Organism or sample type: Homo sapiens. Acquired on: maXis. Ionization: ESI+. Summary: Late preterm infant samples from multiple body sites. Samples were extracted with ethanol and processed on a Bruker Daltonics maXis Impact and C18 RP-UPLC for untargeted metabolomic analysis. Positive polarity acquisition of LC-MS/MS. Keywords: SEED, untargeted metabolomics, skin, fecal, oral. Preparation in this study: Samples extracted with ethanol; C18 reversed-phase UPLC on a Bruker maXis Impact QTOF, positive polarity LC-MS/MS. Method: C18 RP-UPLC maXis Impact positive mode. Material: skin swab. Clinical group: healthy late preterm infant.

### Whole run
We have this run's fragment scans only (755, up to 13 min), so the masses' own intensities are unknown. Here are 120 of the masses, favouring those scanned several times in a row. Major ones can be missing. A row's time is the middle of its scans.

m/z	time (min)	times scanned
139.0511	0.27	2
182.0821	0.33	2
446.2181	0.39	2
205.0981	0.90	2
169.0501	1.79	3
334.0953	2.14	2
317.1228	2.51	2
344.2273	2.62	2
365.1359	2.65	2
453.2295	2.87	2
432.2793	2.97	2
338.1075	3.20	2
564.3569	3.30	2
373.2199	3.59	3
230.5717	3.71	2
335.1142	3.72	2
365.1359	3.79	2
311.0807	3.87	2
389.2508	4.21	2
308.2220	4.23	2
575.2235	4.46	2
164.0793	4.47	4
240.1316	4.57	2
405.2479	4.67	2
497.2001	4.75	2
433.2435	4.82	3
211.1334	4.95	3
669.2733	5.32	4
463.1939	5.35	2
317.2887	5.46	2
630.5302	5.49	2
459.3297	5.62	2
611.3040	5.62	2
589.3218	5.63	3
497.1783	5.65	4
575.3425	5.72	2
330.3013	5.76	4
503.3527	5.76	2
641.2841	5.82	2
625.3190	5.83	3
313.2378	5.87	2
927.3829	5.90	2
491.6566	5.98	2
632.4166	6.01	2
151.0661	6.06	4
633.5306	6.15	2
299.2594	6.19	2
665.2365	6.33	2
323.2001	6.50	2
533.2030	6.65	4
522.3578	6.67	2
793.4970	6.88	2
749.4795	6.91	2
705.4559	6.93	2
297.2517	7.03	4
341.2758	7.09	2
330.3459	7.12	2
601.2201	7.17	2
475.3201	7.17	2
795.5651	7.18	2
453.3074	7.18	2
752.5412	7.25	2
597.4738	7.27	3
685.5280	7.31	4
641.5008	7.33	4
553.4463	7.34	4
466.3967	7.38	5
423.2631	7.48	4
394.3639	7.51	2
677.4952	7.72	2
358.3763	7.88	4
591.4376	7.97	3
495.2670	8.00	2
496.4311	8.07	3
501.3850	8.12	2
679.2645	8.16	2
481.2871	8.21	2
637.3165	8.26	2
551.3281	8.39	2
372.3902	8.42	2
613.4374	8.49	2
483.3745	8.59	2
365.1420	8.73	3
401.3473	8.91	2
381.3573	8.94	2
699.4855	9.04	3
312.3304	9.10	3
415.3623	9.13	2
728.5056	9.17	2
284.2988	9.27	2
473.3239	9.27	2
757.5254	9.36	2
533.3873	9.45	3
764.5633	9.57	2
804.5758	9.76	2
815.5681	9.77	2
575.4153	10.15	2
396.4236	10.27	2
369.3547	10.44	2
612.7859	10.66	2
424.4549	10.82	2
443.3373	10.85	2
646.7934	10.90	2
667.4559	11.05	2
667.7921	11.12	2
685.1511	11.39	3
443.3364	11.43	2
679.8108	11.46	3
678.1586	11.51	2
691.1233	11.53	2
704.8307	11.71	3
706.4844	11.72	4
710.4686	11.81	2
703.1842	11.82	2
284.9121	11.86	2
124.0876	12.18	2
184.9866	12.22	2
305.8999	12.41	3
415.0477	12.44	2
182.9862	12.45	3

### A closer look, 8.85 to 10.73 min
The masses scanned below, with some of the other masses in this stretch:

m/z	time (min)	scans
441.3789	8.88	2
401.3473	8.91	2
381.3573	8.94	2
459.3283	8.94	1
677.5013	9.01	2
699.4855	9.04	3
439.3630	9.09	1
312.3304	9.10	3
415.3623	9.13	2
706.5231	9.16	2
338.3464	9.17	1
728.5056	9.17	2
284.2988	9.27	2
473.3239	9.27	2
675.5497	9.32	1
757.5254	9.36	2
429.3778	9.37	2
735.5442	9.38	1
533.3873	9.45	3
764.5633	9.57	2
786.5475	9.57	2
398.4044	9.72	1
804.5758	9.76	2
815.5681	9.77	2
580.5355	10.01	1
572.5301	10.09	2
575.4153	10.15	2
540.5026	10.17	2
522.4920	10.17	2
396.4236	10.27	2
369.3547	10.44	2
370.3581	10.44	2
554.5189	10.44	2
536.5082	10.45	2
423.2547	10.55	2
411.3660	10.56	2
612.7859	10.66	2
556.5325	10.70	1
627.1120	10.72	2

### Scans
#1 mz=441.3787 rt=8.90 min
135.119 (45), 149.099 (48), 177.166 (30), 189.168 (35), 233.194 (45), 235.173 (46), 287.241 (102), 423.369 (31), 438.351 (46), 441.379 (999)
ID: Best ion formula, uncertain: C30H49O2+. A better scan would help confirm this.

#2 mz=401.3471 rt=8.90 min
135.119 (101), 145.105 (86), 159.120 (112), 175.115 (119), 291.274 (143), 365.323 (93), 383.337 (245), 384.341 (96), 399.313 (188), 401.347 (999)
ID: Best ion formula, uncertain: C27H45O2+. A better scan would help confirm this.

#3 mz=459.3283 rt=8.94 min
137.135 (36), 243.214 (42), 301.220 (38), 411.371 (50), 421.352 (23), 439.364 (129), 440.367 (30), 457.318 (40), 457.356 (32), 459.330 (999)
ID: Best ion formula, uncertain: C30H44NaO2+. This ion alone may not settle the call.

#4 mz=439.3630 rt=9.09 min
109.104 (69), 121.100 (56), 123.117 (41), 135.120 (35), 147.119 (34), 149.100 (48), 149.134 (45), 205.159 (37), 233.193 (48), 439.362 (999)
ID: Likely formula C30H46O2 ([M+H]+, ion C30H47O2+). A better scan would help confirm this.
Peak formulas, by exact mass: 121.100: C9H13+ | 123.117: C9H15+ | 147.119: C11H15+ | 149.134: C11H17+ | 205.159: C14H21O+ | 233.193: C16H25O+ | 439.362: C30H47O2+ (precursor)
Chance of each structure for C30H46O2 [M+H]+: Olean-12-ene-3,11-dione, CC1(C)CCC2(C)CCC3(C)C(=CC(=O)C4C5(C)CCC(=O)C(C)(C)C5CCC43C)C2C1 (0.05) | CC1CCC2(C)CCC3(C)C(=CC(=O)C4C5(C)CCC(=O)C(C)(C)C5CCC43C)C2C1C (0.05) | none of these (0.90)

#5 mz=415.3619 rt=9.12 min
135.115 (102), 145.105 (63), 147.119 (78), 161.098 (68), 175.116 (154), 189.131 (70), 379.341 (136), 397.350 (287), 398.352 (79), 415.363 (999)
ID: Best ion formula, uncertain: C28H47O2+. A better scan would help confirm this.
Peak formulas, by exact mass: 135.115: C10H15+ | 147.119: C11H15+ | 161.098: C11H13O+ | 379.341: C28H43+ (loss of 2 H2O) | 397.350: C28H45O+ (loss of H2O) | 415.363: C28H47O2+ (precursor)
Chance of each structure for C28H46O2 [M+H]+: 7-Ketocampesterol, CC(C)C(C)CCC(C)C1CCC2C3C(=O)C=C4CC(O)CCC4(C)C3CCC12C (0.15) | CCC(CCCC1CCC2C3C(=O)C=C4CC(O)CCC4(C)C3CCC12C)C(C)C (0.08) | CC(CCCC(C)(C)C)C1CCC2C3C(=O)C=C4CC(O)CCC4(C)C3CCC12C (0.04) | none of these (0.73)

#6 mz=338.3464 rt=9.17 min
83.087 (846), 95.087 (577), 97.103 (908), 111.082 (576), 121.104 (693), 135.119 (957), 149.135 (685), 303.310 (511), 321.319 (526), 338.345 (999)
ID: Tentatively the lipid FA 22:1 amide (C22H43NO, [M+H]+).
Peak formulas, by exact mass: 83.087: C6H11+ | 95.087: C7H11+ | 97.103: C7H13+ | 111.082: C7H11O+ | 135.119: C10H15+ | 149.135: C11H17+ | 321.319: C22H41O+ (loss of NH3) | 338.345: C22H44NO+ (precursor)

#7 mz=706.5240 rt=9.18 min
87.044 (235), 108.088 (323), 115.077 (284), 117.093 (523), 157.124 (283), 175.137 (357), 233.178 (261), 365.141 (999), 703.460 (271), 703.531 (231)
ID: Best ion formula, uncertain: C41H73NO6P+. This ion alone may not settle the call.

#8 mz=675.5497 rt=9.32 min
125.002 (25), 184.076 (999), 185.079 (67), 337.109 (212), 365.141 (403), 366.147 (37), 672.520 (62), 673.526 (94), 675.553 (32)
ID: Best ion formula, uncertain: C37H76N2O6P+. A better scan would help confirm this.

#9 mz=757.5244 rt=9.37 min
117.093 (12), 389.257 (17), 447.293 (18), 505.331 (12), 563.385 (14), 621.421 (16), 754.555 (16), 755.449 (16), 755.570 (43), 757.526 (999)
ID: Best ion formula, uncertain: C42H75N2NaO6P+. This ion alone may not settle the call.

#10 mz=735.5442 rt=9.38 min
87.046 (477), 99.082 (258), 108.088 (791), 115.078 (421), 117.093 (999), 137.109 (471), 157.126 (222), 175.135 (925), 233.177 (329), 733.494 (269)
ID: Best ion formula, uncertain: C42H76N2O6P+. A better scan would help confirm this.
Peak formulas, by exact mass: 87.046: C4H7O2+ | 99.082: C6H11O+ | 117.093: C6H13O2+

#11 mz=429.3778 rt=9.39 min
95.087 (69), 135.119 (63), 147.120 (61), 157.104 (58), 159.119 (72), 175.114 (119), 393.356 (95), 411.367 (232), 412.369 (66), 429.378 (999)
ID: [M+H]+ of C29H48O2; a weak lead is CCC(CCC(C)C1CCC2C3C(=O)C=C4CC(O)CCC4(C)C3CCC12C)C(C)C or something close to it. Likely class: Steroids and steroid derivatives.
Peak formulas, by exact mass: 95.087: C7H11+ | 135.119: C10H15+ | 157.104: C12H13+ | 159.119: C12H15+ | 175.114: C12H15O+ | 393.356: C29H45+ (loss of 2 H2O) | 411.367: C29H47O+ (loss of H2O) | 429.378: C29H49O2+ (precursor)
Chance of each structure for C29H48O2 [M+H]+: CCC(CCC(C)C1CCC2C3C(=O)C=C4CC(O)CCC4(C)C3CCC12C)C(C)C (0.35) | CCC(CCC(C)C1CCC2C3C(C=O)=C4CC(O)CCC4(C)C3CCC12C)C(C)C (0.07) | Stigmastane-3,6-dione, CCC(CCC(C)C1CCC2C3CC(=O)C4CC(=O)CCC4(C)C3CCC12C)C(C)C (0.05) | none of these (0.53)

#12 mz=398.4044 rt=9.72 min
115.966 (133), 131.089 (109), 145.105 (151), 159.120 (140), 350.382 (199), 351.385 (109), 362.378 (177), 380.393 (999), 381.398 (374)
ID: Best ion formula, uncertain: C25H52NO2+. A better scan would help confirm this.
Peak formulas, by exact mass: 350.382: C24H48N+ (loss of CH4O2) | 362.378: C25H48N+ (loss of 2 H2O) | 380.393: C25H50NO+ (loss of H2O)

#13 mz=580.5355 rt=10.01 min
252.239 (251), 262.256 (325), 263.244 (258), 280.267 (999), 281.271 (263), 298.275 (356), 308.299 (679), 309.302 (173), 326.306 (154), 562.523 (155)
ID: Best ion formula, uncertain: C36H70NO4+.
Peak formulas, by exact mass: 262.256: C18H32N+ | 280.267: C18H34NO+ | 298.275: C18H36NO2+ | 308.299: C20H38NO+ | 326.306: C20H40NO2+ | 562.523: C36H68NO3+ (loss of H2O)

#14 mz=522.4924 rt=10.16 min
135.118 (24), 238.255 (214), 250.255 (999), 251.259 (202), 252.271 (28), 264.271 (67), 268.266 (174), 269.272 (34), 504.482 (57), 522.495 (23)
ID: Tentatively the lipid Cer 33:2;O2 (C33H63NO3, [M+H]+).
Peak formulas, by exact mass: 238.255: C16H32N+ | 250.255: C17H32N+ | 264.271: C18H34N+ | 268.266: C17H34NO+ | 504.482: C33H62NO2+ (loss of H2O) | 522.495: C33H64NO3+ (precursor)

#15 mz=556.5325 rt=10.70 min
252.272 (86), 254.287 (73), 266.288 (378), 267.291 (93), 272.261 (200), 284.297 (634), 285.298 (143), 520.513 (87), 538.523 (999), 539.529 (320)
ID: Likely the lipid Cer 34:0;O3 (C34H69NO4, [M+H]+).
Peak formulas, by exact mass: 252.272: C17H34N+ | 254.287: C17H36N+ | 266.288: C18H36N+ | 272.261: C16H34NO2+ | 284.297: C18H38NO+ | 520.513: C34H66NO2+ (loss of 2 H2O) | 538.523: C34H68NO3+ (loss of H2O)

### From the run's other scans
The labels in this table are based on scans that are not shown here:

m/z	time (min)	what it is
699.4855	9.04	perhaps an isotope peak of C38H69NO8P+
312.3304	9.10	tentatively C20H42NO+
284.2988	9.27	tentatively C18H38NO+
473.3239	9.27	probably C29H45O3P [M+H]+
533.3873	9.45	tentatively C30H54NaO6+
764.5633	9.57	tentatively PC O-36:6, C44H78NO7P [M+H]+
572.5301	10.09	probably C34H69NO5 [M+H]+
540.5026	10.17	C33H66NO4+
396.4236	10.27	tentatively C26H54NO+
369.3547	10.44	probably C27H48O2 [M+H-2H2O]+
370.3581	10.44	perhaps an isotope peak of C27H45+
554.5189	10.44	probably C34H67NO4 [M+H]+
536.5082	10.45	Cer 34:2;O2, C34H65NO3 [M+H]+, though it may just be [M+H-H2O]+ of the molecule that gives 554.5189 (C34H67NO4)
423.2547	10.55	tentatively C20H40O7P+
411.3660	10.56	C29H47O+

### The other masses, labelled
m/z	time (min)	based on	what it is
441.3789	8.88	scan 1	tentatively C30H49O2+
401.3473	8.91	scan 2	tentatively C27H45O2+
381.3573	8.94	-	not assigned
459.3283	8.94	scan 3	tentatively C30H44NaO2+
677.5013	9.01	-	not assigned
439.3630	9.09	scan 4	probably C30H46O2 [M+H]+
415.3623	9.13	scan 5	tentatively C28H47O2+
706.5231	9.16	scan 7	tentatively C41H73NO6P+
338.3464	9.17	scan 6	tentatively FA 22:1 amide, C22H43NO [M+H]+, usually a lab contaminant
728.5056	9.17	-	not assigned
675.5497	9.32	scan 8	tentatively C37H76N2O6P+
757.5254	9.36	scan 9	tentatively C42H75N2NaO6P+
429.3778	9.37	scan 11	tentatively CCC(CCC(C)C1CCC2C3C(=O)C=C4CC(O)CCC4(C)C3CCC12C)C(C)C or an isomer, C29H48O2 [M+H]+
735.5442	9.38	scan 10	tentatively C42H76N2O6P+
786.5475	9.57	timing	probably [M+Na]+ of the molecule that gives 764.5633 (tentatively PC O-36:6)
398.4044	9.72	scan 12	tentatively C25H52NO2+
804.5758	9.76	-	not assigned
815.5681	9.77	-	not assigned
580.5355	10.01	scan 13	tentatively C36H70NO4+
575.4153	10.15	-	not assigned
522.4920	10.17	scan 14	tentatively Cer 33:2;O2, C33H63NO3 [M+H]+
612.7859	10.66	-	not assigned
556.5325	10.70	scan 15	likely Cer 34:0;O3, C34H69NO4 [M+H]+
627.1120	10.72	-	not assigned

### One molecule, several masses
- At 9.57 min, 2 masses probably come from one molecule, tentatively PC O-36:6 (C44H78NO7P): 764.5633 [M+H]+ and 786.5475 [M+Na]+.